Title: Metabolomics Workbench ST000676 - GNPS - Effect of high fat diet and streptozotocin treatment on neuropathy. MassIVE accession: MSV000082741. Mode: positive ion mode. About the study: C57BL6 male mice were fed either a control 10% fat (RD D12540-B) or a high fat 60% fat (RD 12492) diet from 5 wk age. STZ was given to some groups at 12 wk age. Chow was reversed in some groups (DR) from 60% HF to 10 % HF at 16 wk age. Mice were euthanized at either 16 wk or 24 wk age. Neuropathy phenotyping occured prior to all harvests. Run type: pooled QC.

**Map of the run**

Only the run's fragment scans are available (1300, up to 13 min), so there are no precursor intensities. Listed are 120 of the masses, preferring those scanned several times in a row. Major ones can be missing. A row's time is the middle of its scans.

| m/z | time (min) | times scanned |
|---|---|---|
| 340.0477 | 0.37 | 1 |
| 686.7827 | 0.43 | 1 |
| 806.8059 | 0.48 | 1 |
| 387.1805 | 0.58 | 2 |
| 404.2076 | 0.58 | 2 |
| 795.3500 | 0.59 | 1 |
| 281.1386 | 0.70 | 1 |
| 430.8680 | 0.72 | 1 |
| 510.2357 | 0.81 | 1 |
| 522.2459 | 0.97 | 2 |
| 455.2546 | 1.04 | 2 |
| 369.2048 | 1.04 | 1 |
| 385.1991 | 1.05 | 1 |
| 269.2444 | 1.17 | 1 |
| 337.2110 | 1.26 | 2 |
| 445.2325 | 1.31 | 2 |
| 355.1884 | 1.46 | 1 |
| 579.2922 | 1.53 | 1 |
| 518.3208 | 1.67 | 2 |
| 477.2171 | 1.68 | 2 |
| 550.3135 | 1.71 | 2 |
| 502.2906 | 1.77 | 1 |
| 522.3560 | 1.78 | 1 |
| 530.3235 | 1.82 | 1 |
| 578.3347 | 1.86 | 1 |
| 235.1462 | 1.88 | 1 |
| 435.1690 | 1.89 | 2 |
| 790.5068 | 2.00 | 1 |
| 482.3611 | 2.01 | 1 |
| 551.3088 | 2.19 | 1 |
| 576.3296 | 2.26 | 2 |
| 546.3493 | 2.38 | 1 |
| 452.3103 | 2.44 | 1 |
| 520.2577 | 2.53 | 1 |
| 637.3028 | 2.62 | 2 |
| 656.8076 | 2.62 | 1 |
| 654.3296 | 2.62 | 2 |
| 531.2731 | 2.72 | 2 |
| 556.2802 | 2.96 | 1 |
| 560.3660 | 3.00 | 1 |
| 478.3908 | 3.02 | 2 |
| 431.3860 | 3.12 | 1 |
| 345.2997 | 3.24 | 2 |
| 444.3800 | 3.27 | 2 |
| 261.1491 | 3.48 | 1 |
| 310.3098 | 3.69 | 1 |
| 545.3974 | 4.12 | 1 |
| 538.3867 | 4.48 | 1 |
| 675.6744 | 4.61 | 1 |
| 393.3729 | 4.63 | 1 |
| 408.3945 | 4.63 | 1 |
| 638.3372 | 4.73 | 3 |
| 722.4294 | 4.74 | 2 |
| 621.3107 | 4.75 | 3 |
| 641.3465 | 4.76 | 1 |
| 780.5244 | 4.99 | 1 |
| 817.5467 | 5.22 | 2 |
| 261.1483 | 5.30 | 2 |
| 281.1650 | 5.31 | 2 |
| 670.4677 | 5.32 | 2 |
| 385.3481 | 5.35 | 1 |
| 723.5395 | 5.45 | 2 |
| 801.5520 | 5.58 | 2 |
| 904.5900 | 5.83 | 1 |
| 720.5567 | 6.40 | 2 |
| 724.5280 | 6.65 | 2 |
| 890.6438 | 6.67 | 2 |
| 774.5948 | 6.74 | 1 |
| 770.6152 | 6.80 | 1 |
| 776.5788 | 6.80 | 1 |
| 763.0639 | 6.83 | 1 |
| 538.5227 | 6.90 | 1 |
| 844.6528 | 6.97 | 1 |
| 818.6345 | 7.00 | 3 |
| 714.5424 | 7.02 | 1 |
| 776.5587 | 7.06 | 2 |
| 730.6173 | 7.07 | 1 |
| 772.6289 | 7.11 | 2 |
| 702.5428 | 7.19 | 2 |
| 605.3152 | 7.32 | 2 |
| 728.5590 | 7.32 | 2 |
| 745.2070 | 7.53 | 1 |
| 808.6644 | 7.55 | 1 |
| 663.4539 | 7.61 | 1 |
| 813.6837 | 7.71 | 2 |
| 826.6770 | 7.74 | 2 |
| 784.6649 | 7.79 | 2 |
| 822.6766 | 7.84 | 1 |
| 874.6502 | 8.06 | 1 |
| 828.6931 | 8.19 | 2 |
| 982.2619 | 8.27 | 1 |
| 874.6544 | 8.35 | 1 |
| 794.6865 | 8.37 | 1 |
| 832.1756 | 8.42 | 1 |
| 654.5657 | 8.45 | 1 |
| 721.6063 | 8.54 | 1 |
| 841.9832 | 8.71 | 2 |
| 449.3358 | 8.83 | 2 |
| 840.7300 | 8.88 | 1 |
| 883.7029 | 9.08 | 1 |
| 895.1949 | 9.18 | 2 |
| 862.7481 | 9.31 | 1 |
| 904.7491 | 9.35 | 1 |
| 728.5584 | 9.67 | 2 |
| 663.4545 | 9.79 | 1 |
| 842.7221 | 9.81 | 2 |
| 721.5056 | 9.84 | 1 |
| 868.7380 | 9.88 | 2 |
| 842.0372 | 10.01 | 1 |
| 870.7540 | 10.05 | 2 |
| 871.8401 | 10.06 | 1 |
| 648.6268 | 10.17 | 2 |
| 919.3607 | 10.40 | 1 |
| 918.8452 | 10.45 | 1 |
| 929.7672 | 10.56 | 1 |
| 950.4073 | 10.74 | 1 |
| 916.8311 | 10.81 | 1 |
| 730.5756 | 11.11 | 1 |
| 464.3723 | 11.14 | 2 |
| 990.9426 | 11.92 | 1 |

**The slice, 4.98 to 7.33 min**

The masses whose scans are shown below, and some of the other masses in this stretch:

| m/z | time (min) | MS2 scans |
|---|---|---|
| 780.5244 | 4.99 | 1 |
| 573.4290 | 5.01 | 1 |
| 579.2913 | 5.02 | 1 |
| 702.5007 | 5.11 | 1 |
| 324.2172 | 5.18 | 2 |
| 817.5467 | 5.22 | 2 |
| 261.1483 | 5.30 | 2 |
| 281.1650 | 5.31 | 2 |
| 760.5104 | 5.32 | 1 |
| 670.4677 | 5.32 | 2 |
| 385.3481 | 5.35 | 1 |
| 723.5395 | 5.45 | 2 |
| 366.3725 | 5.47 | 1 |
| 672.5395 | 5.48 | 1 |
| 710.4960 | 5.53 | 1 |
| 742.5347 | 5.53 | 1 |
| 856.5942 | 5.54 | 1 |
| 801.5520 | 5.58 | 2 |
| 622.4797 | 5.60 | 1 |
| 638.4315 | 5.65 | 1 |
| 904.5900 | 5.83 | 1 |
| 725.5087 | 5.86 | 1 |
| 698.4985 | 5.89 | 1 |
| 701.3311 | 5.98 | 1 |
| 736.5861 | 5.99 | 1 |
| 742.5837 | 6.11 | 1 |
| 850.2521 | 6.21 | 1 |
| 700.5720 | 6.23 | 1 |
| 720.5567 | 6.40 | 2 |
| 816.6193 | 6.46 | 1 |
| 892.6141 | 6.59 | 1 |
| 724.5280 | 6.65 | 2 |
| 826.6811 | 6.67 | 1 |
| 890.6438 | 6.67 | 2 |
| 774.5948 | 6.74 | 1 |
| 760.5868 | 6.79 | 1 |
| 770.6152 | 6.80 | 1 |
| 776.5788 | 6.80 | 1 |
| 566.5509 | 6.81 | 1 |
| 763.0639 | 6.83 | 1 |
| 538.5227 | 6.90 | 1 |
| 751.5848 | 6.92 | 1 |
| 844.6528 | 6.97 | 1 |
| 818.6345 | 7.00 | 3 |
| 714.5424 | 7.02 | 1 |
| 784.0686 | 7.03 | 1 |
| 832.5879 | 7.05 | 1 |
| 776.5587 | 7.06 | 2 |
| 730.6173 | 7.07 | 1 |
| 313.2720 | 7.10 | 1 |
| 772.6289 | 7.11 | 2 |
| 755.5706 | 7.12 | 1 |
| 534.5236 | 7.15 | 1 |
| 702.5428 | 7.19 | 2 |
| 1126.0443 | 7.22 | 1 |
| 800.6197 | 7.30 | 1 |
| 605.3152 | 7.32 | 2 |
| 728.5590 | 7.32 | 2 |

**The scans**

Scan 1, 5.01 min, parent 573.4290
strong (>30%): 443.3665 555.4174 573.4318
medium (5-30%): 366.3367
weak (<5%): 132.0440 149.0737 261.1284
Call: C31H61N2O5S+; most likely C31H60N2O5S as [M+H]+. No structure assigned. Confidence 0.95. Likely class: Fatty Acyls.
Fragment ions: m/z 366.3367 C23H44NO2+; m/z 443.3665 C25H51N2O2S+; m/z 555.4174 C31H59N2O4S+ loss of H2O; m/z 573.4318 C31H61N2O5S+ precursor
Possible structures for C31H60N2O5S [M+H]+ (probability): CCCCCCCCCCCCCCCCCCCC(=O)SCCNC(=O)CCNC(=O)C(O)C(C)(C)CO (in silico) 0.21; not listed 0.79

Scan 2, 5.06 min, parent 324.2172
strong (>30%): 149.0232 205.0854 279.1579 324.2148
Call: The ion is C18H30NO4+. This scan alone may not settle the call. Confidence 0.95.
Fragment ions: m/z 149.0232 C8H5O3+; m/z 279.1579 C16H23O4+ loss of C2H7N; m/z 324.2148 C18H30NO4+ precursor

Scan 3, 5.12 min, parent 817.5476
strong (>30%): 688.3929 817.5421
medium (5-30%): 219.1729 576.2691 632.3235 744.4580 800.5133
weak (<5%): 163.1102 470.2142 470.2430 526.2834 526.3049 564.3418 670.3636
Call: Tentative composition C48H73N4O7+. This scan alone may not settle the call. Confidence 0.68.
Fragment ions: m/z 470.2142 C26H32NO7+; m/z 564.3418 C33H46N3O5+; m/z 576.2691 C32H38N3O7+; m/z 688.3929 C40H54N3O7+; m/z 744.4580 C44H62N3O7+ loss of C4H11N; m/z 817.5421 C48H73N4O7+ precursor

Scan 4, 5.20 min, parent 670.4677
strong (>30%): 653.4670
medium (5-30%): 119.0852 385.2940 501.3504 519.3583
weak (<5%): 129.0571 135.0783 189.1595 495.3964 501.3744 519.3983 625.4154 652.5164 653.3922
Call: Tentative composition C40H64NO7+. This scan alone may not settle the call. Confidence 0.64.
Fragment ions: m/z 119.0852 C9H11+; m/z 385.2940 C22H41O5+; m/z 495.3964 C37H51+; m/z 653.4670 C40H63NO6+•

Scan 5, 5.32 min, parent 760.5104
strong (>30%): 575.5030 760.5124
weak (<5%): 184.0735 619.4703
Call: The ion is C40H75NO10P+. Confidence 1.00. Likely class: Glycerophospholipids.
Fragment ions: m/z 575.5030 C37H67O4+; m/z 760.5124 C40H75NO10P+ precursor

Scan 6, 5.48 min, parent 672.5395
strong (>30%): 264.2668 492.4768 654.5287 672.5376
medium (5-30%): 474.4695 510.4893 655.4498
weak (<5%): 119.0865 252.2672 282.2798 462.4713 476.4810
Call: hexosylceramide; HexCer 18:1;O2/14:0; C38H73NO8; [M+H]+.
Fragment ions: m/z 264.2668 C18H34N+; m/z 492.4768 C32H62NO2+; m/z 510.4893 C32H64NO3+; m/z 654.5287 C38H72NO7+ loss of H2O; m/z 672.5376 C38H74NO8+ precursor

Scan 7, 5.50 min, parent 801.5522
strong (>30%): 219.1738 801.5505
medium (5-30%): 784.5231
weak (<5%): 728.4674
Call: [M+NH4]+ of C48H69N3O6; best candidate, uncertain: Irganox 3114, CC(C)(C)c1cc(Cn2c(=O)n(Cc3cc(C(C)(C)C)c(O)c(C(C)(C)C)c3)c(=O)n(Cc3cc(C(C)(C)C)c(O)c(C(C)(C)C)c3)c2=O)cc(C(C)(C)C)c1O. Confidence 0.65. Likely class: Benzene and substituted derivatives.
Fragment ions: m/z 219.1738 C15H23O+; m/z 784.5231 C48H70N3O6+ loss of NH3; m/z 801.5505 C48H73N4O6+ precursor
Possible structures for C48H69N3O6 [M+NH4]+ (probability): Irganox 3114, CC(C)(C)c1cc(Cn2c(=O)n(Cc3cc(C(C)(C)C)c(O)c(C(C)(C)C)c3)c(=O)n(Cc3cc(C(C)(C)C)c(O)c(C(C)(C)C)c3)c2=O)cc(C(C)(C)C)c1O 0.65; not listed 0.35

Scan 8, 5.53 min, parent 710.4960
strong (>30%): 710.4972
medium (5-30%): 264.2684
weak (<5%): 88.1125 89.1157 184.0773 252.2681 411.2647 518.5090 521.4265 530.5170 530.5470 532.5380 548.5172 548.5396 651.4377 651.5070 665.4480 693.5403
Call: Comes out with scan 6, and together they fit one molecule, C38H73NO8, as [M+H]+ there and [M+K]+ here. Tentatively the lipid HexCer 32:1;O2 (C38H73NO8, [M+K]+). Another ion of the same compound would help confirm this. Confidence 0.68.
Fragment ions: m/z 88.1125 C5H14N+; m/z 252.2681 C17H34N+; m/z 264.2684 C18H34N+; m/z 548.5172 C34H71KNO+; m/z 548.5396 C36H70NO2+; m/z 710.4972 C38H73KNO8+ precursor

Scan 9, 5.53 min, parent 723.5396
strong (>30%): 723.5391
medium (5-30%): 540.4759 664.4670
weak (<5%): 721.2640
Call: Probably SM 34:2;O2, C39H77N2O6P, as [M+Na]+. Confidence 0.82.
Fragment ions: m/z 664.4670 C36H68NNaO6P+ loss of C3H9N; m/z 723.5391 C39H77N2NaO6P+ precursor

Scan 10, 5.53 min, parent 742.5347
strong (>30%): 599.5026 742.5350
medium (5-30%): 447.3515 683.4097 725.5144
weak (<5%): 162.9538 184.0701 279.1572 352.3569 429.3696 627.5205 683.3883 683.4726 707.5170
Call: C41H77NO8P+; most likely C41H73O8P as [M+NH4]+. No structure assigned. Confidence 0.83. Likely class: Glycerophospholipids.
Fragment ions: m/z 279.1572 C16H23O4+; m/z 352.3569 C23H46NO+; m/z 429.3696 C29H49O2+; m/z 599.5026 C39H67O4+; m/z 725.5144 C41H74O8P+ loss of NH3; m/z 742.5350 C41H77NO8P+ precursor
Possible structures for C41H73O8P [M+NH4]+ (probability): CCCCCC=CCC=CCC=CCC=CCCCC(=O)OC(COC(=O)CCCCCCCCCCCCCCC)COP(=O)(O)OCC 0.52; CCCCCC=CCC=CCC=CCC=CCCCC(=O)OCC(COP(=O)(O)OCC)OC(=O)CCCCCCCCCCCCCCC (in silico) 0.03; not listed 0.45

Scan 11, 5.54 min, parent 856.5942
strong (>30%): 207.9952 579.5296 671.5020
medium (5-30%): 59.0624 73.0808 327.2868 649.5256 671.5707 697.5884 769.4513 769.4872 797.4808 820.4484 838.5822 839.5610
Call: Level 4: C43H87NO13P+.
Fragment ions: m/z 649.5256 C36H73O9+; m/z 671.5707 C40H80O5P+; m/z 697.5884 C42H82O5P+; m/z 769.4872 C38H74O13P+ loss of C5H13N; m/z 838.5822 C43H85NO12P+ loss of H2O; m/z 839.5610 C43H84O13P+ loss of NH3

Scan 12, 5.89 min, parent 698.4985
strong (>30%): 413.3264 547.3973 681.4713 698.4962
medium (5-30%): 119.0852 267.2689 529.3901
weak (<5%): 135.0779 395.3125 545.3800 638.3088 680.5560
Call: Tentative composition C42H68NO7+. Confidence 0.64.
Fragment ions: m/z 119.0852 C9H11+; m/z 267.2689 C18H35O+; m/z 413.3264 C24H45O5+; m/z 529.3901 C33H53O5+; m/z 547.3973 C33H55O6+; m/z 681.4713 C42H65O7+ loss of NH3; m/z 698.4962 C42H68NO7+ precursor

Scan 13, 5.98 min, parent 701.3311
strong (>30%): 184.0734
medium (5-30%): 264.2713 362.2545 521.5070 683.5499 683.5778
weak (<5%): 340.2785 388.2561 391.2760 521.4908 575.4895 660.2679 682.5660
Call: Candidate ion formulas, none certain: C43H43F2N4O3+, score 0.33.

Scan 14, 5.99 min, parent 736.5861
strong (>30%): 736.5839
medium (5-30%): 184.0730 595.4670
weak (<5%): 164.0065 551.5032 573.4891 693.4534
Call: Tentatively the lipid PC O-32:0;O (C40H82NO8P, [M+H]+). Confidence 0.65.
Fragment ions: m/z 184.0730 C5H15NO4P+; m/z 551.5032 C35H67O4+; m/z 573.4891 C37H65O4+; m/z 595.4670 C32H68O7P+; m/z 736.5839 C40H83NO8P+ precursor

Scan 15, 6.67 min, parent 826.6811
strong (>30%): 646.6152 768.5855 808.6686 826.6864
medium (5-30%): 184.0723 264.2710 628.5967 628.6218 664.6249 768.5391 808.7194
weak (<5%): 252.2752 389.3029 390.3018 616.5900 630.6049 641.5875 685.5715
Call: C48H92NO9+; most likely C48H91NO9 as [M+H]+. No structure assigned. This scan alone may not settle the call. Confidence 0.79.
Fragment ions: m/z 389.3029 C25H41O3+; m/z 628.6218 C39H82NO4+; m/z 646.6152 C42H80NO3+; m/z 664.6249 C42H82NO4+; m/z 808.6686 C48H90NO8+ loss of H2O

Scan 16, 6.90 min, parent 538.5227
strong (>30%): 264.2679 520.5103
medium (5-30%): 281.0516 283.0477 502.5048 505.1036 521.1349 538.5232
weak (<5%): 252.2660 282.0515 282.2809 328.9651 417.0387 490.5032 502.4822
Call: Tentatively the lipid Cer 34:1;O2 (C34H67NO3, [M+H]+). This scan alone may not settle the call. Confidence 0.50.
Fragment ions: m/z 264.2679 C18H34N+; m/z 520.5103 C34H66NO2+ loss of H2O; m/z 538.5232 C34H68NO3+ precursor

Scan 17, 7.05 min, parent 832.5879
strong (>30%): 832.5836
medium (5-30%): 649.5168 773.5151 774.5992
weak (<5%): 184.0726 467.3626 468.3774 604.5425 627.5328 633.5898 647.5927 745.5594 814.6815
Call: Tentative composition C46H84NNaO8P+. This scan alone may not settle the call.

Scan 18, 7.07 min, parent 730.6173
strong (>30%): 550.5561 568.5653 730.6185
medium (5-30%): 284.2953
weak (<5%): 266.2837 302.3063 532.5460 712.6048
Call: Probably HexCer 36:0;O2, C42H83NO8, as [M+H]+. Confidence 0.81.
Fragment ions: m/z 284.2953 C18H38NO+; m/z 550.5561 C36H72NO2+; m/z 568.5653 C36H74NO3+; m/z 730.6185 C42H84NO8+ precursor

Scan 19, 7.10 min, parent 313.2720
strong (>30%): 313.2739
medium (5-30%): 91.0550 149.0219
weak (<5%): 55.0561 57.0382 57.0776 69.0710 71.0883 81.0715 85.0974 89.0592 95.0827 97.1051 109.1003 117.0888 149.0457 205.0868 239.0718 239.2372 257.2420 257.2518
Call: Tentative composition C19H37O3+. Possibly formed in the source.

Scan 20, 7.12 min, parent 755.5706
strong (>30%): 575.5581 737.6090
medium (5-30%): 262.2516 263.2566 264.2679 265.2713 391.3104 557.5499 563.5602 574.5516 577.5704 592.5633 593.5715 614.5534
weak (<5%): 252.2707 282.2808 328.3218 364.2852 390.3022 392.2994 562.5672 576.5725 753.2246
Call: Tentative composition C42H80N2O7P+.
Fragment ions: m/z 262.2516 C18H32N+; m/z 264.2679 C18H34N+; m/z 574.5516 C38H72NO2+; m/z 592.5633 C38H74NO3+

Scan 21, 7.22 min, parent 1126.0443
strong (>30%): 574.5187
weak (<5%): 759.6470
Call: Tentative composition C70H138N2NaO6+. Another ion of the same compound would help confirm this. Some main peaks are unassigned, so the spectrum may be mixed.

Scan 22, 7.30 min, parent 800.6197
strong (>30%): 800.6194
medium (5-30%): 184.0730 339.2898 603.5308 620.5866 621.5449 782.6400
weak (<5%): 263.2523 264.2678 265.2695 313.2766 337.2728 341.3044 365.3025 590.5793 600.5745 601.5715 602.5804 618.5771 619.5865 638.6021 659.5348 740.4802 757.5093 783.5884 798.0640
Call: Tentative composition C45H87NO8P+. This scan alone may not settle the call. Confidence 0.70.
Fragment ions: m/z 184.0730 C5H15NO4P+; m/z 337.2728 C21H37O3+; m/z 339.2898 C21H39O3+; m/z 341.3044 C21H41O3+; m/z 365.3025 C23H41O3+; m/z 601.5715 C44H73+; m/z 603.5308 C39H71O4+; m/z 621.5449 C39H73O5+; m/z 800.6194 C45H87NO8P+ precursor

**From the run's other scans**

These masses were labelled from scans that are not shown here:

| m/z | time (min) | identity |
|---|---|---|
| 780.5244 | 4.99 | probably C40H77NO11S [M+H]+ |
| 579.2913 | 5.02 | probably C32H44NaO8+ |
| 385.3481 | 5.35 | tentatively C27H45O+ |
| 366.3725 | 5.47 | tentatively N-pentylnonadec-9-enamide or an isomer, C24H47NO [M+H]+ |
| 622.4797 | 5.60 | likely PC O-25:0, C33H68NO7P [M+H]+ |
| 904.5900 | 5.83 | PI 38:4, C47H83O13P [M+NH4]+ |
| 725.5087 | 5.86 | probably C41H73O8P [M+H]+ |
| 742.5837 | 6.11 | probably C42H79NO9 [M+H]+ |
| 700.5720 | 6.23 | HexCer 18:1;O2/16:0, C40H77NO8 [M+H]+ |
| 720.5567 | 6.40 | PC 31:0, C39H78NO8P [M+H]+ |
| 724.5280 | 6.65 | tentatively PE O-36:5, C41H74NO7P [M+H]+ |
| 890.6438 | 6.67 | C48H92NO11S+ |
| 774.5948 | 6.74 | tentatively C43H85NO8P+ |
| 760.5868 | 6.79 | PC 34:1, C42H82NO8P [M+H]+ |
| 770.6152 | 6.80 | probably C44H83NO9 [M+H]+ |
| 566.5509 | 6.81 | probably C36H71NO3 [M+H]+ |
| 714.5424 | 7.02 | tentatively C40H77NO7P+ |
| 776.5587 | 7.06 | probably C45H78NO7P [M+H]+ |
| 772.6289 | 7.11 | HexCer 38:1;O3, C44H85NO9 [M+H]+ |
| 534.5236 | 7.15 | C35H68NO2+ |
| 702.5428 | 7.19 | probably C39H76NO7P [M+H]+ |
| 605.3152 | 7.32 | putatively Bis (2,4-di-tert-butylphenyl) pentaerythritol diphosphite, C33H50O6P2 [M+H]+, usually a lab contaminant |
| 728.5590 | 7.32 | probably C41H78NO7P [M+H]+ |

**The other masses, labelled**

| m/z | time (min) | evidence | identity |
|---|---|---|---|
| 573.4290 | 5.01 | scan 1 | probably C31H60N2O5S [M+H]+ |
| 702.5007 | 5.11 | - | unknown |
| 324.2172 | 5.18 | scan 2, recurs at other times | probably C18H30NO4+ (perhaps background, or a peak's tail) |
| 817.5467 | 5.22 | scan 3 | tentatively C48H73N4O7+ |
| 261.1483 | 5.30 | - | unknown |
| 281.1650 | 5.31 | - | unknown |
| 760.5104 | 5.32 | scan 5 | C40H75NO10P+ |
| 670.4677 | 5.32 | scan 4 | tentatively C40H64NO7+ |
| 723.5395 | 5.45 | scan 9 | likely SM 34:2;O2, C39H77N2O6P [M+Na]+ |
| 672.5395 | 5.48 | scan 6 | HexCer 18:1;O2/14:0, C38H73NO8 [M+H]+ |
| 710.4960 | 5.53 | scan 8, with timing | probably [M+K]+ of the molecule that gives 672.5395 (HexCer 18:1;O2/14:0) |
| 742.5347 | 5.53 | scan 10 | probably C41H73O8P [M+NH4]+ |
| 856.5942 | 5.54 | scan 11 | C43H87NO13P+ |
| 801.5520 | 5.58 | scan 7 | tentatively Irganox 3114, C48H69N3O6 [M+NH4]+, usually a lab contaminant |
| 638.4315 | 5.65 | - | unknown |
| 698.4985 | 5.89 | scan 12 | tentatively C42H68NO7+ |
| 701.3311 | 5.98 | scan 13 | unknown |
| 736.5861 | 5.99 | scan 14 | tentatively PC O-32:0;O, C40H82NO8P [M+H]+ |
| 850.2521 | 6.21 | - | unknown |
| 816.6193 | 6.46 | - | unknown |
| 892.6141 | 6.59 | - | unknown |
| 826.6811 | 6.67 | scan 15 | probably C48H91NO9 [M+H]+ |
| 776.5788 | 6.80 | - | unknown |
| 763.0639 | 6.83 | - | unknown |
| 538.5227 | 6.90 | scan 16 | tentatively Cer 34:1;O2, C34H67NO3 [M+H]+ |
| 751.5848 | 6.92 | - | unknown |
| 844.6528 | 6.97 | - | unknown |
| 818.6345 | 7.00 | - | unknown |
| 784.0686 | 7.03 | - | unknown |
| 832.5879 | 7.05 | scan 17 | tentatively C46H84NNaO8P+ |
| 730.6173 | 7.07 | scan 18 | likely HexCer 36:0;O2, C42H83NO8 [M+H]+ |
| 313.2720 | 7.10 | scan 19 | tentatively C19H37O3+ |
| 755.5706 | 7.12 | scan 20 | tentatively C42H80N2O7P+ |
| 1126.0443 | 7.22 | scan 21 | tentatively C70H138N2NaO6+ (the spectrum may be mixed) |
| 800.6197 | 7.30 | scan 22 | tentatively C45H87NO8P+ |

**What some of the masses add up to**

- At 5.48 min, 2 masses probably come from one molecule, HexCer 18:1;O2/14:0 (C38H73NO8): 672.5395 [M+H]+ and 710.4960 [M+K]+.